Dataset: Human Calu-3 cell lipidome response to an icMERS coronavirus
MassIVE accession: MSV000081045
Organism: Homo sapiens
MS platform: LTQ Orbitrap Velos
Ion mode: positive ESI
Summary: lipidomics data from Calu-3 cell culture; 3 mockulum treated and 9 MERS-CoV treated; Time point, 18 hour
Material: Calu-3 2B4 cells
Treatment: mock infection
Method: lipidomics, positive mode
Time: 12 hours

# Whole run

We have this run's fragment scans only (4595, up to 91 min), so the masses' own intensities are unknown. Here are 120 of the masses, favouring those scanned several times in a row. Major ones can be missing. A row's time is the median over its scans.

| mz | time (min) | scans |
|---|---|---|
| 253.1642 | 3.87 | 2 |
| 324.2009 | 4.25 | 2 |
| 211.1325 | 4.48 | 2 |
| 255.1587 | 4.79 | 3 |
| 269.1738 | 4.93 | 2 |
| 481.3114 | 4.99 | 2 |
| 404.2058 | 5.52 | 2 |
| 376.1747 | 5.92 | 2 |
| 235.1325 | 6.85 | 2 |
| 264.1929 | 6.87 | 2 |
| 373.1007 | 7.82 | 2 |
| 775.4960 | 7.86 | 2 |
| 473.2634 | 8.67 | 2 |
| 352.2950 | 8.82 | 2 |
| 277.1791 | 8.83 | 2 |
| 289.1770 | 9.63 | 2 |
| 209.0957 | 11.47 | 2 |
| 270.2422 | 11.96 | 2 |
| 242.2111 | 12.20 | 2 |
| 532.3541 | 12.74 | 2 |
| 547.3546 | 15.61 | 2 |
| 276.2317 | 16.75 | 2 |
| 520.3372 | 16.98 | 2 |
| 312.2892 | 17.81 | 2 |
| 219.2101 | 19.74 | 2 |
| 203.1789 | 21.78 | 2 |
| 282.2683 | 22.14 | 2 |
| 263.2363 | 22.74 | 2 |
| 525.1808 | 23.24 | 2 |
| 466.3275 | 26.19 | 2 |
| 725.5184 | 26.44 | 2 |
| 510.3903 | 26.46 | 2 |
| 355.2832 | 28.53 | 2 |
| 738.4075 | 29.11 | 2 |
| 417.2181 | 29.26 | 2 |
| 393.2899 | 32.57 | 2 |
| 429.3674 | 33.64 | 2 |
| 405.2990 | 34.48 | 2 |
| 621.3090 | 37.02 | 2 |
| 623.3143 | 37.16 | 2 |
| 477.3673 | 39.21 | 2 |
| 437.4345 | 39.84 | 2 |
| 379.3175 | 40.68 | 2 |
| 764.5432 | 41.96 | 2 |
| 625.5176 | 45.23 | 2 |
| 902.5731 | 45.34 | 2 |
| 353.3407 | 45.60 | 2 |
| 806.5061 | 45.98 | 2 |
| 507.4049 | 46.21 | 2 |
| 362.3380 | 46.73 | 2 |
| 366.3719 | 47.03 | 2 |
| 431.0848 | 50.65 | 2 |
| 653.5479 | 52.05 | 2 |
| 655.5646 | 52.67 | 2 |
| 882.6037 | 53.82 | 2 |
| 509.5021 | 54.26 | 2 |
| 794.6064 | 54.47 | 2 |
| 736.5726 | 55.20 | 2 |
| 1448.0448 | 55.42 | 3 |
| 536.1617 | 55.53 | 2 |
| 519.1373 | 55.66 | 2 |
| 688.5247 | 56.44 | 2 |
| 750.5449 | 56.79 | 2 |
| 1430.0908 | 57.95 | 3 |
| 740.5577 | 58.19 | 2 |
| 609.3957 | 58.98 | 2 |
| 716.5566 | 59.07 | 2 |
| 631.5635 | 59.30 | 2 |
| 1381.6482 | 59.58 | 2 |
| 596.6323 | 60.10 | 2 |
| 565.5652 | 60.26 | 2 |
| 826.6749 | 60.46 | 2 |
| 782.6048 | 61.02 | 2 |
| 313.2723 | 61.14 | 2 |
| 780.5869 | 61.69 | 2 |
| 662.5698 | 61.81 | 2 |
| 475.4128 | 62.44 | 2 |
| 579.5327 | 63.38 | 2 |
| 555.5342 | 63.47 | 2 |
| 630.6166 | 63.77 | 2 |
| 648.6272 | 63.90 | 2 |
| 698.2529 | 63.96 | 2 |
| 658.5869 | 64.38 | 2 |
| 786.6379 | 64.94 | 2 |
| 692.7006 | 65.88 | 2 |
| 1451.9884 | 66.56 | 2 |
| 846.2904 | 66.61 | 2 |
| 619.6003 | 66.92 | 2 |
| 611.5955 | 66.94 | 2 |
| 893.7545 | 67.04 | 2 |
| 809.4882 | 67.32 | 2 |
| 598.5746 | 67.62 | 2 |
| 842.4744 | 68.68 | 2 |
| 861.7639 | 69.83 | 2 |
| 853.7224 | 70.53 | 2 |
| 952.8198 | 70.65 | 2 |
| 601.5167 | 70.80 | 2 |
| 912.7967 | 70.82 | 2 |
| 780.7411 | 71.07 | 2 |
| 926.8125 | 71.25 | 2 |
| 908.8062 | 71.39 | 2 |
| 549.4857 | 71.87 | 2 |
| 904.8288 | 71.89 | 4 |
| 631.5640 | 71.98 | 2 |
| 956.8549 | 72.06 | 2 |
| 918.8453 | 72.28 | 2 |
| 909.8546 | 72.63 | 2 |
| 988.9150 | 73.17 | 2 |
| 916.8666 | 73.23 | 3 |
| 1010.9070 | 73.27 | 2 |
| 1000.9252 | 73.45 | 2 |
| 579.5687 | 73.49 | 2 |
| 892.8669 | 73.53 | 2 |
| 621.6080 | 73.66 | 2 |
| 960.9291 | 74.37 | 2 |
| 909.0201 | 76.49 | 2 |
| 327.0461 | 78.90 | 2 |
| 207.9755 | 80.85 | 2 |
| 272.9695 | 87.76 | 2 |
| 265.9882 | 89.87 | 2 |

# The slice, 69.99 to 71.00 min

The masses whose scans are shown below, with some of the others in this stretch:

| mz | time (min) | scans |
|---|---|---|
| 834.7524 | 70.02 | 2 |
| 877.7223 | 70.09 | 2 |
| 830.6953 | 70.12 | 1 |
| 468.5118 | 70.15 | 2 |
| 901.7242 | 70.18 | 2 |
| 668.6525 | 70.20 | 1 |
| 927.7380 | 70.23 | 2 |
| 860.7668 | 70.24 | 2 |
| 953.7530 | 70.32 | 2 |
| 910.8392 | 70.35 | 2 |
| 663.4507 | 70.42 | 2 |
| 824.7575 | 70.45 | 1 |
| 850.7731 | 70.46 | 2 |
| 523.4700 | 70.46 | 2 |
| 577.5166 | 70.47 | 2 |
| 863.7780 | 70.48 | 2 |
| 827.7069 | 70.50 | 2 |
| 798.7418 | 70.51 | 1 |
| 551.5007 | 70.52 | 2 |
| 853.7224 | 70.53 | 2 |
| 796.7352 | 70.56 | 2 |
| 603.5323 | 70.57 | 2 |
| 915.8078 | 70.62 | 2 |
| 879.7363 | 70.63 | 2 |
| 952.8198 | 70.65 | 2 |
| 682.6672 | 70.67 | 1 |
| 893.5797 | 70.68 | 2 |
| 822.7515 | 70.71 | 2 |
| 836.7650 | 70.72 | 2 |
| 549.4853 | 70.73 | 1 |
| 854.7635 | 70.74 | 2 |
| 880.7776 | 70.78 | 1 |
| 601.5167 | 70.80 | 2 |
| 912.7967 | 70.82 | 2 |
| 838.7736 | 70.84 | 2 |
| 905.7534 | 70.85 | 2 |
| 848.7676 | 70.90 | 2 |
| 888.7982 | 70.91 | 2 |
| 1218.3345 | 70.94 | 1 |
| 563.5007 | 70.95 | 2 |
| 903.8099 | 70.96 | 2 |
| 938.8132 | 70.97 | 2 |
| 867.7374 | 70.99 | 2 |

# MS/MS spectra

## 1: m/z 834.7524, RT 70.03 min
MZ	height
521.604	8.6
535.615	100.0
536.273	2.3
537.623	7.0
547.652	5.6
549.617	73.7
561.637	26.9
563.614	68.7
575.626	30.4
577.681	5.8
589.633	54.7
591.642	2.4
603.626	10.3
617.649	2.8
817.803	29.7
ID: Composition C52H100NO6+; not identified further. This scan alone may not settle the call.

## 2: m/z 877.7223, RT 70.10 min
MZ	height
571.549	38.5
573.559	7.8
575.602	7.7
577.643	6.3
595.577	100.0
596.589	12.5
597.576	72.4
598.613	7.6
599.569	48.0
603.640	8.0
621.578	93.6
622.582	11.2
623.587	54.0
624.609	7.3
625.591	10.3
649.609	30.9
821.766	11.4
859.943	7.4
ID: Composition C55H98NaO6+; not identified further. This scan alone may not settle the call.

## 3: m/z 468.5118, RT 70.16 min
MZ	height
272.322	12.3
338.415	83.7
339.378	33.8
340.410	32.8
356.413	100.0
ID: Composition C31H66NO+; not identified further. This scan alone may not settle the call. Some main peaks are unassigned, so the spectrum may be mixed.

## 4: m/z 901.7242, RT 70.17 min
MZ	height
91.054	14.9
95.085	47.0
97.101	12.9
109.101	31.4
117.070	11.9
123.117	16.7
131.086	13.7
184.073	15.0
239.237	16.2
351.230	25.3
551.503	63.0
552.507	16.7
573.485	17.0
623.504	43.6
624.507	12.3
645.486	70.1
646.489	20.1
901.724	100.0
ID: Best ion formula, uncertain: C57H98NaO6+.
Annotated peaks:
m/z 91.054 C7H7+
m/z 95.085 C7H11+
m/z 97.101 C7H13+
m/z 109.101 C8H13+
m/z 117.070 C9H9+
m/z 123.117 C9H15+
m/z 131.086 C10H11+
m/z 239.237 C16H31O+
m/z 351.230 C22H32NaO2+
m/z 573.485 C35H66NaO4+
m/z 645.486 C41H66NaO4+
m/z 901.724 C57H98NaO6+ precursor

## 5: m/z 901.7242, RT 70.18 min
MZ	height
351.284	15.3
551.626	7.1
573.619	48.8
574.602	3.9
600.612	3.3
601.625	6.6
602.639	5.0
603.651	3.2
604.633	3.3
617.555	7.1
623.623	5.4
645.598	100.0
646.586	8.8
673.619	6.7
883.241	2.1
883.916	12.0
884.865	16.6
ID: Best ion formula, uncertain: C57H98NaO6+.
Annotated peaks:
m/z 601.625 C40H82NaO+

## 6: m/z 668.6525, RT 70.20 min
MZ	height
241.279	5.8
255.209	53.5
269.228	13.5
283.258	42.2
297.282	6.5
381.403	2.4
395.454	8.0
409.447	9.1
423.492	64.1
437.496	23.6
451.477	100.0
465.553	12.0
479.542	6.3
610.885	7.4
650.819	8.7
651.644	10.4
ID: Best ion formula, uncertain: C42H86NO4+.

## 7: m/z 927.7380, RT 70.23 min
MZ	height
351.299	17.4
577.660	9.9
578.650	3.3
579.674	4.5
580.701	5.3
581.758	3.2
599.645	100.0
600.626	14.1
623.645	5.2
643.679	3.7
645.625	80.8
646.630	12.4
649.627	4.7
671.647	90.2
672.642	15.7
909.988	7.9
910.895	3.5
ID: Best ion formula, uncertain: C59H100NaO6+.

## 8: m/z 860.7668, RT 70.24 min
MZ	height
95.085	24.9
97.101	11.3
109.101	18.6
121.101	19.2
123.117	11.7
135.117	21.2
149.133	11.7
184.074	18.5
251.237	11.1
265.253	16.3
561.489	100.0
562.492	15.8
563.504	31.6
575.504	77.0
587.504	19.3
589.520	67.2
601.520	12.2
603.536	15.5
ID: Lipid: TG 51:3 (C54H98O6, [M+NH4]+).
Annotated peaks:
m/z 95.085 C7H11+
m/z 97.101 C7H13+
m/z 109.101 C8H13+
m/z 121.101 C9H13+
m/z 123.117 C9H15+
m/z 135.117 C10H15+
m/z 149.133 C11H17+
m/z 251.237 C17H31O+
m/z 265.253 C18H33O+
m/z 561.489 C36H65O4+
m/z 563.504 C36H67O4+
m/z 575.504 C37H67O4+
m/z 587.504 C38H67O4+
m/z 589.520 C38H69O4+
m/z 601.520 C39H69O4+
m/z 603.536 C39H71O4+

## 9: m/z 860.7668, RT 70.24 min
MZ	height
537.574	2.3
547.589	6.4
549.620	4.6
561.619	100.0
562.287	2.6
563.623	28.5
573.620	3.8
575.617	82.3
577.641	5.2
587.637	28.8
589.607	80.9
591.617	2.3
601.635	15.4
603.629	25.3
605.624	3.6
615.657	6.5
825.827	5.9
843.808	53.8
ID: Composition C54H102NO6+; not identified further. This scan alone may not settle the call.

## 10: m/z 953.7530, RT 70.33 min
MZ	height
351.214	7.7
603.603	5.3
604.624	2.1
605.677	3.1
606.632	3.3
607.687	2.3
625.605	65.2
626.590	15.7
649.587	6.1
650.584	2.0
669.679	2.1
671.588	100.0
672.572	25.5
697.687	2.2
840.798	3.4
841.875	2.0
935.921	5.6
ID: Composition C61H102NaO6+; not identified further. This scan alone may not settle the call.

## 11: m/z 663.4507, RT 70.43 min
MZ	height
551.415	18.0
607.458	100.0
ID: Composition C42H64O4P+; not identified further. This scan alone may not settle the call. Some main peaks are unassigned, so the spectrum may be mixed.

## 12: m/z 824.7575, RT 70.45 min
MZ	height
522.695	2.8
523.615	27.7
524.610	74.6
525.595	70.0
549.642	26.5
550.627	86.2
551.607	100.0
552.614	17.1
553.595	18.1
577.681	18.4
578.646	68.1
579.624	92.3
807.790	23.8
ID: Best ion formula, uncertain: C51H100NO6+. What was isolated is the M+2 isotope of that ion.

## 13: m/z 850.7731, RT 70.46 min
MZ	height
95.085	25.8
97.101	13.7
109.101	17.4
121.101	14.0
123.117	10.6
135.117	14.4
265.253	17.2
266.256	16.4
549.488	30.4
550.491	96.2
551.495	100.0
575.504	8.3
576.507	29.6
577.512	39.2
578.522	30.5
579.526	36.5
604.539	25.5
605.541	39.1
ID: Best ion formula, uncertain: C53H102NO6+. What was isolated is the M+2 isotope of that ion.

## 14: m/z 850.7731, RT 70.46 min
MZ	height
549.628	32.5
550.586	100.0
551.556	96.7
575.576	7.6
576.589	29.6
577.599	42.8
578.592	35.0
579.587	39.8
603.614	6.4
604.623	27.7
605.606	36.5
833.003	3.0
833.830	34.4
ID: Best ion formula, uncertain: C53H102NO6+. What was isolated is the M+2 isotope of that ion.

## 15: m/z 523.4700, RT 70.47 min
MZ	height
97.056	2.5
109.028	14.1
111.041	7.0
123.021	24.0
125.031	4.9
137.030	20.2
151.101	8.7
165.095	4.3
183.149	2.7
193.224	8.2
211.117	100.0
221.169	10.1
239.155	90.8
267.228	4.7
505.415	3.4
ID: Composition C33H63O4+; not identified further. This scan alone may not settle the call.

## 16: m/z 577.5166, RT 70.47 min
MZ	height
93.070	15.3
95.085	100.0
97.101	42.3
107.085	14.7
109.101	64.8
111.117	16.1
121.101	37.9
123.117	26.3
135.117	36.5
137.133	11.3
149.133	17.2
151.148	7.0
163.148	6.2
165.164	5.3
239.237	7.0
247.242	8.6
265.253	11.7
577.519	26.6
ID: Composition C37H69O4+; not identified further. Estimated probability 1.00. Class: Glycerolipids.
Annotated peaks:
m/z 93.070 C7H9+
m/z 95.085 C7H11+
m/z 97.101 C7H13+
m/z 107.085 C8H11+
m/z 109.101 C8H13+
m/z 111.117 C8H15+
m/z 121.101 C9H13+
m/z 123.117 C9H15+
m/z 135.117 C10H15+
m/z 137.133 C10H17+
m/z 149.133 C11H17+
m/z 151.148 C11H19+
m/z 163.148 C12H19+
m/z 165.164 C12H21+
m/z 239.237 C16H31O+
m/z 247.242 C18H31+
m/z 265.253 C18H33O+
m/z 577.519 C37H69O4+ precursor

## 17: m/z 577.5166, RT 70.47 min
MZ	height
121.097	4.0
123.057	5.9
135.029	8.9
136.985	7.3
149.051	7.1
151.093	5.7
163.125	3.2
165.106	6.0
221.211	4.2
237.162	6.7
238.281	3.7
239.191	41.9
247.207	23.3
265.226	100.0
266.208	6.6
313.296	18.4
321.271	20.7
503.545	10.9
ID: Composition C37H69O4+; not identified further. This scan alone may not settle the call.

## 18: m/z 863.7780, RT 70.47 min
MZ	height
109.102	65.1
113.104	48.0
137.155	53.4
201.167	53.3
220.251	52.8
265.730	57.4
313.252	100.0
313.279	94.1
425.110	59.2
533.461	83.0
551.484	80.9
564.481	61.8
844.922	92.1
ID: Best ion formula, uncertain: C53H103N2O6+. Another ion of the same compound would help confirm this.

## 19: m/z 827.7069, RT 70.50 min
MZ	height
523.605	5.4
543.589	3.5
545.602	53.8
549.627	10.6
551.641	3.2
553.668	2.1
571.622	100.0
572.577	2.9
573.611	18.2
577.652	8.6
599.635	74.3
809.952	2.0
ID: Composition C51H96NaO6+; not identified further. This scan alone may not settle the call.

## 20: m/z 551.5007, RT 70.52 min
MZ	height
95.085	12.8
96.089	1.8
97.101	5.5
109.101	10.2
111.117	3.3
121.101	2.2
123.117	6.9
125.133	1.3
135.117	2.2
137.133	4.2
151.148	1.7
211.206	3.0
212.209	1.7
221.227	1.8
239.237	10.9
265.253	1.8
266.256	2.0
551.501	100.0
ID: Tentative formulas, best first: C35H67O4+ 0.78. Under C35H67O4+: fragment formulas: 265.253 C18H33O+, 239.237 C16H31O+, 221.227 C16H29+, 211.206 C14H27O+, 151.148 C11H19+, 137.133 C10H17+, 135.117 C10H15+, 125.133 C9H17+, 123.117 C9H15+, 121.101 C9H13+, 111.117 C8H15+, 109.101 C8H13+, 97.101 C7H13+, 95.085 C7H11+. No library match.

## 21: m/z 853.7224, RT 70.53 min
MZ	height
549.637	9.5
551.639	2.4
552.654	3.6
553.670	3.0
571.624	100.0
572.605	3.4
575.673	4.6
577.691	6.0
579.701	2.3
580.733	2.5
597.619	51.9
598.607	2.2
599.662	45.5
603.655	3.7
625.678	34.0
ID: Composition C53H98NaO6+; not identified further. This scan alone may not settle the call.

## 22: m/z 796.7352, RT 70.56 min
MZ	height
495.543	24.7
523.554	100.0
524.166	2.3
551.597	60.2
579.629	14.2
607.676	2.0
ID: Best ion formula, uncertain: C49H98NO6+. This scan alone may not settle the call.

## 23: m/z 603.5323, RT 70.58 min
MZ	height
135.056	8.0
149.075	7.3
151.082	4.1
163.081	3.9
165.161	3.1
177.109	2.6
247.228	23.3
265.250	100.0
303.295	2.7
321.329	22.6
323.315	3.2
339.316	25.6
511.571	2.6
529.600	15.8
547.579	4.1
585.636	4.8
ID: Best ion formula, uncertain: C39H71O4+.

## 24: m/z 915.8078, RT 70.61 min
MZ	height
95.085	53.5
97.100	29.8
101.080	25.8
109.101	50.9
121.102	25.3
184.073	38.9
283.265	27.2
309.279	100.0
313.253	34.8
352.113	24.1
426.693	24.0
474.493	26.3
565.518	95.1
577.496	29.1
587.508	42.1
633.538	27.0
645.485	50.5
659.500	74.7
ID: By mass alone: 121.102 C9H13+, 109.101 C8H13+, 95.085 C7H11+. No confident formula. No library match.

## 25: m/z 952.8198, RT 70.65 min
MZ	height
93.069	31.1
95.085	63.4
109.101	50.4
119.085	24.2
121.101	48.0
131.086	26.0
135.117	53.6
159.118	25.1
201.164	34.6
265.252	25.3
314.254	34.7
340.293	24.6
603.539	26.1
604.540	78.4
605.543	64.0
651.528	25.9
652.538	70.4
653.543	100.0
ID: Composition C61H108NO6+; not identified further. What was isolated is the M+2 isotope of that ion.

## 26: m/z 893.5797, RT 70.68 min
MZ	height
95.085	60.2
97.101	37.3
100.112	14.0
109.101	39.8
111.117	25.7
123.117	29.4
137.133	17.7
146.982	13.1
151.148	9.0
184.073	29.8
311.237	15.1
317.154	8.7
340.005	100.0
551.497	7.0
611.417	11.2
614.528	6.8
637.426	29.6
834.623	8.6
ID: By mass alone: 151.148 C11H19+, 137.133 C10H17+, 123.117 C9H15+, 111.117 C8H15+, 109.101 C8H13+, 100.112 C6H14N+, 97.101 C7H13+, 95.085 C7H11+. No confident formula. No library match.

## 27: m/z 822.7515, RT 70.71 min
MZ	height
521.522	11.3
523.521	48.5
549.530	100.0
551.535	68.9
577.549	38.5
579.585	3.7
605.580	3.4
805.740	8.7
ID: Best ion formula, uncertain: C51H100NO6+. This scan alone may not settle the call.

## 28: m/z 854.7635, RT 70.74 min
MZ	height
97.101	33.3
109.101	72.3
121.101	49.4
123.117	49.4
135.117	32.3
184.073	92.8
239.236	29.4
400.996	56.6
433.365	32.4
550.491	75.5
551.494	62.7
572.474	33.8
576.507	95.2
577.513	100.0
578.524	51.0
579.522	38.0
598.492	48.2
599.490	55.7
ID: By mass alone: 135.117 C10H15+, 123.117 C9H15+, 121.101 C9H13+, 109.101 C8H13+, 97.101 C7H13+. No confident formula. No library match.

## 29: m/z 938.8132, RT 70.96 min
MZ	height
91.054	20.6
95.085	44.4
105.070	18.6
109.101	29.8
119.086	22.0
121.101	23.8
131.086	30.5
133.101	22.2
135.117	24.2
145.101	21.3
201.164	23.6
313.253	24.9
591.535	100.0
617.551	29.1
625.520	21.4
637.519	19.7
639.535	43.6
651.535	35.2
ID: triacylglycerol; TG 57:6; C60H104O6; [M+NH4]+.
Annotated peaks:
m/z 91.054 C7H7+
m/z 95.085 C7H11+
m/z 105.070 C8H9+
m/z 109.101 C8H13+
m/z 119.086 C9H11+
m/z 121.101 C9H13+
m/z 131.086 C10H11+
m/z 133.101 C10H13+
m/z 135.117 C10H15+
m/z 145.101 C11H13+
m/z 201.164 C15H21+
m/z 313.253 C22H33O+
m/z 591.535 C38H71O4+
m/z 617.551 C40H73O4+
m/z 625.520 C41H69O4+
m/z 637.519 C42H69O4+
m/z 639.535 C42H71O4+
m/z 651.535 C43H71O4+

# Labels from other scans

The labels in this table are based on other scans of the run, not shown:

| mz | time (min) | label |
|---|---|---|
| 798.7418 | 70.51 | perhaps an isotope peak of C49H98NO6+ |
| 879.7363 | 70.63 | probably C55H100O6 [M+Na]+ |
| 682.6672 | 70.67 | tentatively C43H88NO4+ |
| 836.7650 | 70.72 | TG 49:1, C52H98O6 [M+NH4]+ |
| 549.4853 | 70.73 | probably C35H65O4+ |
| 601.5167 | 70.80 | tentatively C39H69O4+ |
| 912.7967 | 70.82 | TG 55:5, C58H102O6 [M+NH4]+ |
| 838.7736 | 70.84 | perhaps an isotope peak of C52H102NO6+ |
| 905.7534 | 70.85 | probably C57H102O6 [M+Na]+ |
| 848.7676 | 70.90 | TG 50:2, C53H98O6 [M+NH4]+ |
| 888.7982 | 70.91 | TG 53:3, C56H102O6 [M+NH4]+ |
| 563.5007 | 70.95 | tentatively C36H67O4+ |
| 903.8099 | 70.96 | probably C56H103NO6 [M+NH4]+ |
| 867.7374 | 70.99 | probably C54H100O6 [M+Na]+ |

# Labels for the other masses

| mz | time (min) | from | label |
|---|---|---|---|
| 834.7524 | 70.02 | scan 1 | probably C52H100NO6+ |
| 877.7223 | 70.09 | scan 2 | probably C55H98NaO6+ |
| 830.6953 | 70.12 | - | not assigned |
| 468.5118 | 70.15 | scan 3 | probably C31H66NO+ (the spectrum may be mixed) |
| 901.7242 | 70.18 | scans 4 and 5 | tentatively C57H98NaO6+ |
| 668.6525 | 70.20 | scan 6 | tentatively C42H86NO4+ |
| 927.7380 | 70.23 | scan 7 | tentatively C59H100NaO6+ |
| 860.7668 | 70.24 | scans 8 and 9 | TG 51:3, C54H98O6 [M+NH4]+ |
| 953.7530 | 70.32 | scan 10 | probably C61H102NaO6+ |
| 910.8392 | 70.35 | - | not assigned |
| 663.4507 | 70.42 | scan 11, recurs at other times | probably C42H64O4P+ (the spectrum may be mixed) (perhaps background, or a peak's tail) |
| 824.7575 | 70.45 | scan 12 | perhaps an isotope peak of C51H100NO6+ |
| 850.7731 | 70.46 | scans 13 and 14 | perhaps an isotope peak of C53H102NO6+ |
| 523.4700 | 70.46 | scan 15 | probably C33H63O4+ |
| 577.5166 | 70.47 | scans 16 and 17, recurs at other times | C37H69O4+ (perhaps background, or a peak's tail) |
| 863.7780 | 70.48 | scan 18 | tentatively C53H103N2O6+ |
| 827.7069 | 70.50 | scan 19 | probably C51H96NaO6+ |
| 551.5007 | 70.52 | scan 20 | not assigned |
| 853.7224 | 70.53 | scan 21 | probably C53H98NaO6+ |
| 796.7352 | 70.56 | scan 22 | tentatively C49H98NO6+ |
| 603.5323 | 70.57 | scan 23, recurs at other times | tentatively C39H71O4+ (perhaps background, or a peak's tail) |
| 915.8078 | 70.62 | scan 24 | not assigned |
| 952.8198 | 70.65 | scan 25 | perhaps an isotope peak of C61H108NO6+ |
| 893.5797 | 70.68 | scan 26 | not assigned |
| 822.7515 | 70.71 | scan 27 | tentatively C51H100NO6+ |
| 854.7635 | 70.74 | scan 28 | not assigned |
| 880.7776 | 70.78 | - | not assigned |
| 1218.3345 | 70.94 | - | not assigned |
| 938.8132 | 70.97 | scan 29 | TG 57:6, C60H104O6 [M+NH4]+ |